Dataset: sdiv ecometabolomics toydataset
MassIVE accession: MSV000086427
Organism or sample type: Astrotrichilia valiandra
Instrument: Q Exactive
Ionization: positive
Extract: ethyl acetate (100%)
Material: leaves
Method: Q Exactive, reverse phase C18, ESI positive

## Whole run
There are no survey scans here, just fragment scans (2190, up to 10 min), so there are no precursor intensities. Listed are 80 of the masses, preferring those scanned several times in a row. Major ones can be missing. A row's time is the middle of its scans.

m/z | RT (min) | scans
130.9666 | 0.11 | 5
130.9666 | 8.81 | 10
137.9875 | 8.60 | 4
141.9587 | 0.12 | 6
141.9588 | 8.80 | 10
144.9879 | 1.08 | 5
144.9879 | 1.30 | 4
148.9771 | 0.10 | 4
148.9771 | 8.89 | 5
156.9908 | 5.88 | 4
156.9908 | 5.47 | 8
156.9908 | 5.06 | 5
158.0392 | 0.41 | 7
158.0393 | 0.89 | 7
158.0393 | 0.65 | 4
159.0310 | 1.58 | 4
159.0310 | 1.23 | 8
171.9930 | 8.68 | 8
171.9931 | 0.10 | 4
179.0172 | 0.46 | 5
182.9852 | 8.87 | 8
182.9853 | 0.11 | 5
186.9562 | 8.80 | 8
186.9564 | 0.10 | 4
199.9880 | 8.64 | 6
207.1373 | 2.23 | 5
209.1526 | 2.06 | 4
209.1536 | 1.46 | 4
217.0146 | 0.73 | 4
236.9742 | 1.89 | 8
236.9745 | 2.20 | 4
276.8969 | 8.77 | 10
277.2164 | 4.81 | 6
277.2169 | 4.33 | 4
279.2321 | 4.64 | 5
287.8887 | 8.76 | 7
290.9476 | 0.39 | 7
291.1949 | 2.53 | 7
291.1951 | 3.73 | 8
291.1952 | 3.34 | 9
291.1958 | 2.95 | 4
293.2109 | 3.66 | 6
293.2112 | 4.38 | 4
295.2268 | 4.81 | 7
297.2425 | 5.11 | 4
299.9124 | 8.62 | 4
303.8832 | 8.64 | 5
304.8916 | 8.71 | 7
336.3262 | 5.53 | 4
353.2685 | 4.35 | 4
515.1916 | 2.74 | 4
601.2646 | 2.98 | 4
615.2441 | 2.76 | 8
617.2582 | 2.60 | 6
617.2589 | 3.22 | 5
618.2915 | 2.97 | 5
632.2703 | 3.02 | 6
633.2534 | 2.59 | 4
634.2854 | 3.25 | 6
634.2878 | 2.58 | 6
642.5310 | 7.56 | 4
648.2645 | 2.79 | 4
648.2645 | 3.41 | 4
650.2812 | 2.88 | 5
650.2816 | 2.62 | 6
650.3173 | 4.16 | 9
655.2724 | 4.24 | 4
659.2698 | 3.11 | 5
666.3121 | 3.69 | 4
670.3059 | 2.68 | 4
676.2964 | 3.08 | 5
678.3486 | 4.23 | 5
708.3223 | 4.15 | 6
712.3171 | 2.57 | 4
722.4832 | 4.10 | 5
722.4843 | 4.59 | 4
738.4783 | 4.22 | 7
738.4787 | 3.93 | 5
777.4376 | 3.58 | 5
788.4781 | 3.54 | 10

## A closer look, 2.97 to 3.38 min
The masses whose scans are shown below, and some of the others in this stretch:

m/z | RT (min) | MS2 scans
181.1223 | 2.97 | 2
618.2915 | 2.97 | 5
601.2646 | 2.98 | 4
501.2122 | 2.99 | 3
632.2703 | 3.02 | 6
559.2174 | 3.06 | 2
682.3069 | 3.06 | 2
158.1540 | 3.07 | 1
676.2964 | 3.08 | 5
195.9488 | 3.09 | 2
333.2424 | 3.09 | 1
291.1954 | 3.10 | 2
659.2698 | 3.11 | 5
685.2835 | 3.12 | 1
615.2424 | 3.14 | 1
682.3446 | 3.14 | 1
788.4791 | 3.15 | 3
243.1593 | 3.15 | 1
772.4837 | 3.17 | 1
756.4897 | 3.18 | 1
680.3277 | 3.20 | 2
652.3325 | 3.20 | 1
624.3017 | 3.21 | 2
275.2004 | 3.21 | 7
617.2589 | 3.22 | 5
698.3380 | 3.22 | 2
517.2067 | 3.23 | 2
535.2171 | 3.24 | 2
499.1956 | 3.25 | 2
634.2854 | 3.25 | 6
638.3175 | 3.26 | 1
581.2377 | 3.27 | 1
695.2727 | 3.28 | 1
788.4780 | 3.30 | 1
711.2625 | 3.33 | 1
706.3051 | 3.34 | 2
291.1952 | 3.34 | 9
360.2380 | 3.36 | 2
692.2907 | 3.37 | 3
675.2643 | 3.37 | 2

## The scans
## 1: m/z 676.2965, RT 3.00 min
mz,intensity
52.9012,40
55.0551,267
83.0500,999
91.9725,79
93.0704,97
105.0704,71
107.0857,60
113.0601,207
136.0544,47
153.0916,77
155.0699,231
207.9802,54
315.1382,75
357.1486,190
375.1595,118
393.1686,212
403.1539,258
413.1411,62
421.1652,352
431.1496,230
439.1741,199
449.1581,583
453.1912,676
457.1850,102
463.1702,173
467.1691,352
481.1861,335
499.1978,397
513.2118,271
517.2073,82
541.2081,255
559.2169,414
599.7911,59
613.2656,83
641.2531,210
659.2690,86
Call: C34H46NO13+; most likely C34H42O13 as [M+NH4]+. No structure assigned. Estimated probability 0.98.
Fragment ions:
  659.2690: C34H43O13+ loss of NH3
  613.2656: C33H41O11+ loss of CH5NO2
  559.2169: C29H35O11+
  541.2081: C29H33O10+
  517.2073: C27H33O10+
  513.2118: C28H33O9+
  499.1978: C27H31O9+
  481.1861: C27H29O8+
  463.1702: C19H29NO12+•
  453.1912: C26H29O7+
  421.1652: C25H25O6+
  375.1595: C24H23O4+
  357.1486: C24H21O3+
  315.1382: C22H19O2+
  155.0699: C8H11O3+
  153.0916: C9H13O2+
  113.0601: C6H9O2+
  107.0857: C8H11+
  105.0704: C8H9+
  93.0704: C7H9+
  83.0500: C5H7O+
  55.0551: C4H7+

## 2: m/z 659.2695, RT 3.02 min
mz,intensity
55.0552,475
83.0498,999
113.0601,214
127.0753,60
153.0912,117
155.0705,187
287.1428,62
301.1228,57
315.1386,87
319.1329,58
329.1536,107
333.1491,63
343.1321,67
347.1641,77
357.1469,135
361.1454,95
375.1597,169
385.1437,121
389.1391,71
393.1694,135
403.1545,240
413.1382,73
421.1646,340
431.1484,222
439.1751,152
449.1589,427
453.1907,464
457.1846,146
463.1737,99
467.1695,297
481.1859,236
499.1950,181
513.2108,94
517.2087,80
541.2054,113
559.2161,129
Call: Elutes with scan 1, and the two masses fit one molecule, C34H42O13, as [M+NH4]+ there and [M+H]+ here. That would make the ion C34H43O13+.
Fragment ions:
  517.2087: C27H33O10+
  481.1859: C27H29O8+
  467.1695: C26H27O8+
  453.1907: C26H29O7+
  439.1751: C25H27O7+
  421.1646: C25H25O6+
  403.1545: C25H23O5+
  393.1694: C24H25O5+
  389.1391: C24H21O5+
  375.1597: C24H23O4+
  361.1454: C23H21O4+
  347.1641: C23H23O3+
  333.1491: C22H21O3+
  329.1536: C23H21O2+
  319.1329: C21H19O3+
  315.1386: C22H19O2+
  301.1228: C21H17O2+
  287.1428: C21H19O+
  155.0705: C8H11O3+
  153.0912: C9H13O2+
  127.0753: C7H11O2+
  113.0601: C6H9O2+
  83.0498: C5H7O+
  55.0552: C4H7+
Chance of each structure for C34H42O13 [M+H]+:
  CC=C(C)C(=O)OC1C2(O)C=C3C4CC(=O)OC(C5=CC(O)OC5=O)C4(C)CCC3C(C)(C2=O)C(C(OC(C)=O)C(=O)OC)C1(C)C (in silico) 0.13
  other 0.87

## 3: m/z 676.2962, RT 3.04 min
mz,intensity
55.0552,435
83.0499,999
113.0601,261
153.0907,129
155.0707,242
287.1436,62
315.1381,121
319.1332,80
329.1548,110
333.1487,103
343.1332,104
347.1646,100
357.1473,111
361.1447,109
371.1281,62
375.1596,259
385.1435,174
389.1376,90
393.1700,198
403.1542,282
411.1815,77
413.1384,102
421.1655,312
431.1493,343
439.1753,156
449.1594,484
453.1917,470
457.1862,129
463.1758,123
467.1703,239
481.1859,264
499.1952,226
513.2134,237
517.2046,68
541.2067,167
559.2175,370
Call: C34H46NO13+; most likely C34H42O13 as [M+NH4]+. No structure assigned. Estimated probability 0.98.
Fragment ions:
  559.2175: C29H35O11+
  541.2067: C29H33O10+
  513.2134: C28H33O9+
  481.1859: C27H29O8+
  467.1703: C26H27O8+
  457.1862: C25H29O8+
  453.1917: C26H29O7+
  439.1753: C25H27O7+
  421.1655: C25H25O6+
  411.1815: C24H27O6+
  393.1700: C24H25O5+
  375.1596: C24H23O4+
  371.1281: C24H19O4+
  361.1447: C23H21O4+
  347.1646: C23H23O3+
  343.1332: C23H19O3+
  333.1487: C22H21O3+
  329.1548: C23H21O2+
  319.1332: C21H19O3+
  315.1381: C22H19O2+
  287.1436: C21H19O+
  155.0707: C8H11O3+
  153.0907: C9H13O2+
  113.0601: C6H9O2+
  83.0499: C5H7O+
  55.0552: C4H7+

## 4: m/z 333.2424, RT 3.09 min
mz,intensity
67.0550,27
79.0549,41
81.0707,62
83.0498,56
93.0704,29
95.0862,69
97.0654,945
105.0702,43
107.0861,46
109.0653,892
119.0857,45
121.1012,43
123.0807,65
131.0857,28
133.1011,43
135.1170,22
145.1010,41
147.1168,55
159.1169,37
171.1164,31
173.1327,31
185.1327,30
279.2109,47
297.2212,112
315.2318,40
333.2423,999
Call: The ion is C21H33O3+. Estimated probability 1.00.
Fragment ions:
  333.2423: C21H33O3+ precursor
  315.2318: C21H31O2+ loss of H2O
  297.2212: C21H29O+ loss of 2 H2O
  279.2109: C21H27+ loss of 3 H2O
  147.1168: C11H15+
  145.1010: C11H13+
  133.1011: C10H13+
  123.0807: C8H11O+
  121.1012: C9H13+
  119.0857: C9H11+
  109.0653: C7H9O+
  107.0861: C8H11+
  105.0702: C8H9+
  97.0654: C6H9O+
  95.0862: C7H11+
  83.0498: C5H7O+
  81.0707: C6H9+
  79.0549: C6H7+

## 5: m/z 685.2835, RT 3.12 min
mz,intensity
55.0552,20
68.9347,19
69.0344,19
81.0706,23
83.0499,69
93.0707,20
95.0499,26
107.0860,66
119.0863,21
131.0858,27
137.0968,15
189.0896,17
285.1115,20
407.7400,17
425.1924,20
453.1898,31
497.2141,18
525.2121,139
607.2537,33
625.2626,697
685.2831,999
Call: Tentative composition C34H46NaO13+. Estimated probability 0.74.
Fragment ions:
  685.2831: C34H46NaO13+ precursor
  625.2626: C32H42NaO11+ loss of C2H4O2
  453.1898: C24H30NaO7+
  107.0860: C8H11+
  83.0499: C5H7O+

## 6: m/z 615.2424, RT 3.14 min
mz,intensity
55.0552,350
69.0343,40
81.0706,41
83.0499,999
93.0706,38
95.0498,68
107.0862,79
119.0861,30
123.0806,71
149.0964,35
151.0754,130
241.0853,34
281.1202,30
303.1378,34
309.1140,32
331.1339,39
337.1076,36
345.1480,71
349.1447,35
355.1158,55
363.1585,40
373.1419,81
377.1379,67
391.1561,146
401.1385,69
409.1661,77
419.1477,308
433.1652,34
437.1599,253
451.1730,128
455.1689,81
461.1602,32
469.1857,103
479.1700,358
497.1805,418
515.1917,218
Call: Tentative composition C32H39O12+. Estimated probability 0.80.
Fragment ions:
  515.1917: C27H31O10+
  497.1805: C27H29O9+
  479.1700: C27H27O8+
  469.1857: C26H29O8+
  437.1599: C25H25O7+
  409.1661: C24H25O6+
  391.1561: C24H23O5+
  377.1379: C23H21O5+
  151.0754: C9H11O2+
  123.0806: C8H11O+
  107.0862: C8H11+
  95.0498: C6H7O+
  83.0499: C5H7O+
  81.0706: C6H9+
  55.0552: C4H7+

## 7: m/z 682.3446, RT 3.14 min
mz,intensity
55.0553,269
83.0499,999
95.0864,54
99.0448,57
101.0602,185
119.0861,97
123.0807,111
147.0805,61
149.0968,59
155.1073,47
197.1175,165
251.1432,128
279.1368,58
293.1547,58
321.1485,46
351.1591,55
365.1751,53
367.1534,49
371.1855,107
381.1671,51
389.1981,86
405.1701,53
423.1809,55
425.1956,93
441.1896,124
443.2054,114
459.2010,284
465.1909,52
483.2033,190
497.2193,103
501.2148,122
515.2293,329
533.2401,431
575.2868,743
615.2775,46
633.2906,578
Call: Tentative composition C34H52NO13+. Estimated probability 0.57.
Fragment ions:
  633.2906: C33H45O12+
  575.2868: C31H43O10+
  533.2401: C28H37O10+
  459.2010: C25H31O8+
  389.1981: C22H29O6+
  371.1855: C22H27O5+
  365.1751: C23H25O4+
  351.1591: C22H23O4+
  321.1485: C21H21O3+
  293.1547: C20H21O2+
  251.1432: C18H19O+
  197.1175: C11H17O3+
  155.1073: C9H15O2+
  149.0968: C10H13O+
  147.0805: C10H11O+
  123.0807: C8H11O+
  119.0861: C9H11+
  101.0602: C5H9O2+
  99.0448: C5H7O2+
  95.0864: C7H11+
  83.0499: C5H7O+
  55.0553: C4H7+

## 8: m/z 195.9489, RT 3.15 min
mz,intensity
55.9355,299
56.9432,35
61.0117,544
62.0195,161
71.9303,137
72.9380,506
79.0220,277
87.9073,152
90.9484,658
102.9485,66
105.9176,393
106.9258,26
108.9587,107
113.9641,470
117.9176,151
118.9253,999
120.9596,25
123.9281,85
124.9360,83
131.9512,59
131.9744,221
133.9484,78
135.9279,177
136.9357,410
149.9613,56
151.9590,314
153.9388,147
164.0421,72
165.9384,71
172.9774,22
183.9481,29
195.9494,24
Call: Reads as inorganic or metal-containing ion. Estimated probability 0.80.

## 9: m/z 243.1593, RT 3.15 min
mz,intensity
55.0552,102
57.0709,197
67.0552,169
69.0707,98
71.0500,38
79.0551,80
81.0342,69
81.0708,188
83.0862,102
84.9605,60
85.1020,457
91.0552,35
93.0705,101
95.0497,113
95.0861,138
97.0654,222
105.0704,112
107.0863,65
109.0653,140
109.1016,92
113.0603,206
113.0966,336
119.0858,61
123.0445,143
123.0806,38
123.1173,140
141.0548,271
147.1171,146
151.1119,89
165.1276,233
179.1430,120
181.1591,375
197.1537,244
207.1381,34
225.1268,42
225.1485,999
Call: Level 3: related to the [M+H]+ ion of 2-((1S)-1-Hydroxypentyl)-4-methoxy-2,3-dihydropyran-6-one, CCCCC(O)C1CC(OC)=CC(=O)O1, with +C2H4 (+28.0313 Da). Ion C13H23O4+, neutral C13H22O4. The scaffold is a hypothesis.
Fragment ions:
  225.1485: C13H21O3+ loss of H2O
  207.1381: C13H19O2+ loss of 2 H2O
  197.1537: C12H21O2+ loss of CH2O2
  181.1591: C12H21O+ loss of CH2O3
  179.1430: C12H19O+ loss of CH2O2 + H2O
  165.1276: C11H17O+ loss of C2H6O3
  151.1119: C10H15O+ loss of C3H8O3
  147.1171: C11H15+
  141.0548: C7H9O3+
  123.1173: C9H15+
  123.0806: C8H11O+
  123.0445: C7H7O2+
  119.0858: C9H11+
  113.0966: C7H13O+
  113.0603: C6H9O2+
  109.1016: C8H13+
  109.0653: C7H9O+
  107.0863: C8H11+
  105.0704: C8H9+
  97.0654: C6H9O+
  95.0861: C7H11+
  95.0497: C6H7O+
  93.0705: C7H9+
  91.0552: C7H7+
  85.1020: C6H13+
  83.0862: C6H11+
  81.0708: C6H9+
  81.0342: C5H5O+
  79.0551: C6H7+
  71.0500: C4H7O+
  69.0707: C5H9+
  67.0552: C5H7+
  57.0709: C4H9+
  55.0552: C4H7+

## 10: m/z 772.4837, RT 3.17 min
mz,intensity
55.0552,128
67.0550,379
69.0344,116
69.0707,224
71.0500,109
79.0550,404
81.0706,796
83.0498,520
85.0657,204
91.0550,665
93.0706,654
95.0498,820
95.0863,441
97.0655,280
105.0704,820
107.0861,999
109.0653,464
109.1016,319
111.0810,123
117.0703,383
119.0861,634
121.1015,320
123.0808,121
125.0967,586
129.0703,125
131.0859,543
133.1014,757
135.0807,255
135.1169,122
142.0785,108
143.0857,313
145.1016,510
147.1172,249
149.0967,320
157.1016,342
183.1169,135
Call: C40H70NO13+; most likely C40H66O13 as [M+NH4]+. No structure assigned. Estimated probability 0.84.
Fragment ions:
  183.1169: C14H15+
  157.1016: C12H13+
  149.0967: C10H13O+
  147.1172: C11H15+
  145.1016: C11H13+
  143.0857: C11H11+
  142.0785: C11H10+•
  135.1169: C10H15+
  135.0807: C9H11O+
  133.1014: C10H13+
  131.0859: C10H11+
  129.0703: C10H9+
  125.0967: C8H13O+
  123.0808: C8H11O+
  121.1015: C9H13+
  119.0861: C9H11+
  117.0703: C9H9+
  111.0810: C7H11O+
  109.1016: C8H13+
  109.0653: C7H9O+
  107.0861: C8H11+
  105.0704: C8H9+
  97.0655: C6H9O+
  95.0863: C7H11+
  95.0498: C6H7O+
  93.0706: C7H9+
  91.0550: C7H7+
  85.0657: C5H9O+
  83.0498: C5H7O+
  81.0706: C6H9+
  79.0550: C6H7+
  71.0500: C4H7O+
  69.0707: C5H9+
  69.0344: C4H5O+
  67.0550: C5H7+
  55.0552: C4H7+
Chance of each structure for C40H66O13 [M+NH4]+:
  Laidlomycin propionate, CCC(=O)OCC1(O)OC(C2CC(C)C(C3(C)CCC(C4(C)CCC5(CC(O)C(C)C(C(C)C(OC(=O)CC)C(C)C(=O)O)O5)O4)O3)O2)C(C)CC1C 0.47
  COC1CC(CC2CCC(C)C(C(C)C(=O)O)O2)OC2(OC(C)(C3CCC(C)(C4OC(C5OC(C)(O)C(C)C(O)C5C)CC4C(=O)O)O3)CC2C)C1C 0.05
  Grisorixin G1, COC1CC(CC2CCC(C)C(C(C)C(=O)O)O2)OC2(OC(C)(C3CCC(C)(C4OC(C5OC(C)(O)C(C)CC5C(=O)O)CC4CO)O3)CC2C)C1C 0.05
  COC1CC(CC2CCC(C)C(C(C)C(=O)O)O2)OC2(OC(C)(C3CCC(C)(C4OC(C5OC(C)(O)C(C)(O)CC5C(=O)O)CC4C)O3)CC2C)C1C 0.04
  CCC(=O)OC1CC2(CCC(C)(C3CCC(C)(C4OC(C5OC(O)(CO)C(C)CC5C)CC4C)O3)O2)OC(C(C)C(OC(=O)CC)C(C)C(=O)O)C1C 0.03
  other 0.36

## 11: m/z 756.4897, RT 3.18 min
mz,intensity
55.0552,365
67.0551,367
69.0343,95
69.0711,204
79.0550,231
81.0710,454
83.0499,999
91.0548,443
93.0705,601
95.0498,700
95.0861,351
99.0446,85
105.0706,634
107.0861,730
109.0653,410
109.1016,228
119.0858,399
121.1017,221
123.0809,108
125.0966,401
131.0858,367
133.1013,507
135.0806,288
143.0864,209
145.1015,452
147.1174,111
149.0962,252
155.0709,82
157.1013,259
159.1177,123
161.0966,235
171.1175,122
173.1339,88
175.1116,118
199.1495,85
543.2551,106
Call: C40H70NO12+; most likely C40H66O12 as [M+NH4]+. No structure assigned. Estimated probability 0.77.
Fragment ions:
  199.1495: C15H19+
  175.1116: C12H15O+
  173.1339: C13H17+
  171.1175: C13H15+
  161.0966: C11H13O+
  159.1177: C12H15+
  157.1013: C12H13+
  155.0709: C8H11O3+
  149.0962: C10H13O+
  147.1174: C11H15+
  145.1015: C11H13+
  143.0864: C11H11+
  135.0806: C9H11O+
  133.1013: C10H13+
  131.0858: C10H11+
  125.0966: C8H13O+
  123.0809: C8H11O+
  121.1017: C9H13+
  119.0858: C9H11+
  109.1016: C8H13+
  109.0653: C7H9O+
  107.0861: C8H11+
  105.0706: C8H9+
  99.0446: C5H7O2+
  95.0861: C7H11+
  95.0498: C6H7O+
  93.0705: C7H9+
  91.0548: C7H7+
  83.0499: C5H7O+
  81.0710: C6H9+
  79.0550: C6H7+
  69.0711: C5H9+
  69.0343: C4H5O+
  67.0551: C5H7+
  55.0552: C4H7+

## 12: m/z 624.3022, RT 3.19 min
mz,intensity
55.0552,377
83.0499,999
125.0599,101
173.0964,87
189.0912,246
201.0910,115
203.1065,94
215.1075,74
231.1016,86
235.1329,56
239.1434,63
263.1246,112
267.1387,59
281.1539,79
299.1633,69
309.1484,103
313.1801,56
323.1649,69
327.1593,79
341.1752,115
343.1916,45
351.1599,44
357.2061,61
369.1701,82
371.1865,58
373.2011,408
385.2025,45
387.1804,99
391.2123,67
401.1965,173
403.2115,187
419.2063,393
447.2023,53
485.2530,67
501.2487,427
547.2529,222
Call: C31H46NO12+; most likely C31H42O12 as [M+NH4]+. No structure assigned. Estimated probability 0.82.
Fragment ions:
  501.2487: C28H37O8+
  485.2530: C28H37O7+
  447.2023: C24H31O8+
  419.2063: C23H31O7+
  403.2115: C23H31O6+
  401.1965: C23H29O6+
  391.2123: C22H31O6+
  387.1804: C22H27O6+
  385.2025: C23H29O5+
  373.2011: C22H29O5+
  371.1865: C22H27O5+
  369.1701: C22H25O5+
  357.2061: C22H29O4+
  343.1916: C21H27O4+
  341.1752: C21H25O4+
  327.1593: C20H23O4+
  323.1649: C21H23O3+
  313.1801: C20H25O3+
  309.1484: C20H21O3+
  281.1539: C19H21O2+
  267.1387: C18H19O2+
  239.1434: C17H19O+
  235.1329: C14H19O3+
  231.1016: C14H15O3+
  215.1075: C14H15O2+
  203.1065: C13H15O2+
  201.0910: C13H13O2+
  189.0912: C12H13O2+
  173.0964: C12H13O+
  125.0599: C7H9O2+
  83.0499: C5H7O+
  55.0552: C4H7+

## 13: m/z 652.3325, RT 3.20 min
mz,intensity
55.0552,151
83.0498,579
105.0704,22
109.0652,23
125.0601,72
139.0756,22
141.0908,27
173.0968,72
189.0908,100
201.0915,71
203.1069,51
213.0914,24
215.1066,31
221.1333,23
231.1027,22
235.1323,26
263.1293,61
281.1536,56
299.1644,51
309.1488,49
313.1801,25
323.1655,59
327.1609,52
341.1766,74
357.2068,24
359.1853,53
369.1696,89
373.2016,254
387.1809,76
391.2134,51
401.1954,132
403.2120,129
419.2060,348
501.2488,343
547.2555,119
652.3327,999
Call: Tentative composition C33H50NO12+. Estimated probability 0.53.
Fragment ions:
  652.3327: C33H50NO12+ precursor
  547.2555: C29H39O10+
  501.2488: C28H37O8+
  419.2060: C23H31O7+
  403.2120: C23H31O6+
  401.1954: C23H29O6+
  391.2134: C22H31O6+
  387.1809: C22H27O6+
  373.2016: C22H29O5+
  369.1696: C22H25O5+
  359.1853: C21H27O5+
  357.2068: C22H29O4+
  341.1766: C21H25O4+
  327.1609: C20H23O4+
  323.1655: C21H23O3+
  313.1801: C20H25O3+
  309.1488: C20H21O3+
  299.1644: C19H23O3+
  281.1536: C19H21O2+
  263.1293: C15H19O4+
  215.1066: C14H15O2+
  213.0914: C14H13O2+
  203.1069: C13H15O2+
  201.0915: C13H13O2+
  189.0908: C12H13O2+
  173.0968: C12H13O+
  141.0908: C8H13O2+
  125.0601: C7H9O2+
  83.0498: C5H7O+
  55.0552: C4H7+

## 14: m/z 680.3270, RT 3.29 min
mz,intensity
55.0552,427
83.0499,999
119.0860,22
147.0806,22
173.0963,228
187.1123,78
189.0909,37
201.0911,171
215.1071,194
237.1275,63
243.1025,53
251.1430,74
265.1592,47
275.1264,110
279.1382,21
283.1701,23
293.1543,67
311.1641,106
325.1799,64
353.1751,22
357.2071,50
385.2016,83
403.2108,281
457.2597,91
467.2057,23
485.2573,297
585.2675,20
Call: The ion is C34H50NO13+. Estimated probability 0.99.
Fragment ions:
  485.2573: C31H35NO4+•
  457.2597: C27H37O6+
  385.2016: C23H29O5+
  357.2071: C22H29O4+
  325.1799: C21H25O3+
  311.1641: C20H23O3+
  293.1543: C20H21O2+
  265.1592: C19H21O+
  251.1430: C18H19O+
  243.1025: C15H15O3+
  237.1275: C17H17O+
  215.1071: C14H15O2+
  201.0911: C13H13O2+
  187.1123: C13H15O+
  173.0963: C12H13O+
  83.0499: C5H7O+
  55.0552: C4H7+

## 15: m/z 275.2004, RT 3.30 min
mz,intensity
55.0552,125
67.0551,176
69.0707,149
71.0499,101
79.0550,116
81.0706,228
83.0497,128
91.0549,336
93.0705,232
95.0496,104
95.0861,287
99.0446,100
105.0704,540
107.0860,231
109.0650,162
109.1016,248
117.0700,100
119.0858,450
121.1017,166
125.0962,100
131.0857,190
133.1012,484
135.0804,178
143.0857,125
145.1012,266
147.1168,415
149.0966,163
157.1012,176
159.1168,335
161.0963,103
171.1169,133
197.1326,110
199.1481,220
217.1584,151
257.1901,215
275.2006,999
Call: The ion is C18H27O2+. Estimated probability 1.00.
Fragment ions:
  275.2006: C18H27O2+ precursor
  257.1901: C18H25O+ loss of H2O
  199.1481: C15H19+ loss of C3H8O2
  197.1326: C15H17+
  171.1169: C13H15+
  161.0963: C11H13O+
  159.1168: C12H15+
  157.1012: C12H13+
  149.0966: C10H13O+
  147.1168: C11H15+
  145.1012: C11H13+
  143.0857: C11H11+
  135.0804: C9H11O+
  133.1012: C10H13+
  131.0857: C10H11+
  125.0962: C8H13O+
  121.1017: C9H13+
  119.0858: C9H11+
  117.0700: C9H9+
  109.1016: C8H13+
  109.0650: C7H9O+
  107.0860: C8H11+
  105.0704: C8H9+
  99.0446: C5H7O2+
  95.0861: C7H11+
  95.0496: C6H7O+
  93.0705: C7H9+
  91.0549: C7H7+
  83.0497: C5H7O+
  81.0706: C6H9+
  79.0550: C6H7+
  71.0499: C4H7O+
  69.0707: C5H9+
  67.0551: C5H7+
  55.0552: C4H7+

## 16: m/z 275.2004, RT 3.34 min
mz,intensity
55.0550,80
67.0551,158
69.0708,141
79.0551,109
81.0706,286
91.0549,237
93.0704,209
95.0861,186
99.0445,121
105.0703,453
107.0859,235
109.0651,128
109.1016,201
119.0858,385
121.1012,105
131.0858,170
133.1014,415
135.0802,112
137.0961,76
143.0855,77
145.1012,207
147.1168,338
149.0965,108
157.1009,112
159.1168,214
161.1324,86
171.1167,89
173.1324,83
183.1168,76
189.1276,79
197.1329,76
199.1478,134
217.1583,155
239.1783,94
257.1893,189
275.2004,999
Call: The ion is C18H27O2+. Estimated probability 1.00.
Fragment ions:
  275.2004: C18H27O2+ precursor
  197.1329: C15H17+
  189.1276: C13H17O+ loss of C5H10O
  173.1324: C13H17+
  171.1167: C13H15+
  161.1324: C12H17+
  159.1168: C12H15+
  157.1009: C12H13+
  149.0965: C10H13O+
  147.1168: C11H15+
  145.1012: C11H13+
  143.0855: C11H11+
  137.0961: C9H13O+
  135.0802: C9H11O+
  133.1014: C10H13+
  131.0858: C10H11+
  121.1012: C9H13+
  119.0858: C9H11+
  109.1016: C8H13+
  109.0651: C7H9O+
  107.0859: C8H11+
  105.0703: C8H9+
  99.0445: C5H7O2+
  95.0861: C7H11+
  93.0704: C7H9+
  91.0549: C7H7+
  81.0706: C6H9+
  79.0551: C6H7+
  69.0708: C5H9+
  67.0551: C5H7+
  55.0550: C4H7+

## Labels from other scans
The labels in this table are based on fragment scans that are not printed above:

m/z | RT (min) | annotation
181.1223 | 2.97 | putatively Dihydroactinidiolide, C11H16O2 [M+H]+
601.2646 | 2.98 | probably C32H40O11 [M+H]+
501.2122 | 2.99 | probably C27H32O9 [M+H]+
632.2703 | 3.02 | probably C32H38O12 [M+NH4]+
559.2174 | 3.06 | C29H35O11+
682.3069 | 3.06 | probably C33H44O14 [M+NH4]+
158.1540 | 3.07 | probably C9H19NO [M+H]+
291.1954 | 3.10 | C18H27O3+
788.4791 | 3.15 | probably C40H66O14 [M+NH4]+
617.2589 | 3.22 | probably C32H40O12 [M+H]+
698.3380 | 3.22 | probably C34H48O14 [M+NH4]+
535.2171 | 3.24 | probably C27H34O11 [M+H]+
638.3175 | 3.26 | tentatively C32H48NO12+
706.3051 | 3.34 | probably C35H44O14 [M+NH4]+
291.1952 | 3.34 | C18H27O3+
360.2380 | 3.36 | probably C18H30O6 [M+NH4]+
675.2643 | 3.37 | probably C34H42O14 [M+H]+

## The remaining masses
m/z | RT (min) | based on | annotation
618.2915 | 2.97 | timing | probably [M+NH4]+ of the molecule that gives 601.2646 (C32H40O11)
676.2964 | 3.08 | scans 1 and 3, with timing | probably [M+NH4]+ of the molecule that gives 659.2698 (C34H42O13)
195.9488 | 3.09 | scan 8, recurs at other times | probably an inorganic or metal-containing ion (perhaps background, or a peak's tail)
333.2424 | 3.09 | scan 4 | C21H33O3+
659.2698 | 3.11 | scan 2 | probably C34H42O13 [M+H]+
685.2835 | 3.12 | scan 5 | tentatively C34H46NaO13+
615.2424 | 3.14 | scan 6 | tentatively C32H39O12+
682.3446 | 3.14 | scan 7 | tentatively C34H52NO13+
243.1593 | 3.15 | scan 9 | probably C13H22O4 [M+H]+
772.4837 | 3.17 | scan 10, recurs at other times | probably C40H66O13 [M+NH4]+ (perhaps background, or a peak's tail)
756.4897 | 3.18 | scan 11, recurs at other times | probably C40H66O12 [M+NH4]+ (perhaps background, or a peak's tail)
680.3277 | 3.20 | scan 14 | C34H50NO13+
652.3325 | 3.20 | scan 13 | tentatively C33H50NO12+
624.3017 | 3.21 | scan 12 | probably C31H42O12 [M+NH4]+
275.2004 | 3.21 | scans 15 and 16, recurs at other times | C18H27O2+ (perhaps background, or a peak's tail)
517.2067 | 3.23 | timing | probably [M+H-H2O]+ of the molecule that gives 535.2171 (C27H34O11)
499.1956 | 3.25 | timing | probably [M+H-2H2O]+ of the molecule that gives 535.2171 (C27H34O11)
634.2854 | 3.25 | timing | probably [M+NH4]+ of the molecule that gives 617.2589 (C32H40O12)
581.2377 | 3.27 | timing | probably [M+H-2H2O]+ of the molecule that gives 617.2589 (C32H40O12)
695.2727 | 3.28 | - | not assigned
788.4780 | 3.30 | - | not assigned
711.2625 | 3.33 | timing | probably [M+Na]+ of the molecule that gives 706.3051 (C35H44O14)
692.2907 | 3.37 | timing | probably [M+NH4]+ of the molecule that gives 675.2643 (C34H42O14)

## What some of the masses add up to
- At 2.98 min, 2 masses probably come from one molecule, C32H40O11: 601.2646 [M+H]+ and 618.2915 [M+NH4]+.
- At 3.11 min, 2 masses probably come from one molecule, C34H42O13: 659.2698 [M+H]+ and 676.2964 [M+NH4]+.
- At 3.22 min, 3 masses probably come from one molecule, C32H40O12: 617.2589 [M+H]+, 634.2854 [M+NH4]+ and 581.2377 [M+H-2H2O]+.
- At 3.24 min, 3 masses probably come from one molecule, C27H34O11: 535.2171 [M+H]+, 517.2067 [M+H-H2O]+ and 499.1956 [M+H-2H2O]+.
- At 3.34 min, 2 masses probably come from one molecule, C35H44O14: 706.3051 [M+NH4]+ and 711.2625 [M+Na]+.
- At 3.37 min, 2 masses probably come from one molecule, C34H42O14: 675.2643 [M+H]+ and 692.2907 [M+NH4]+.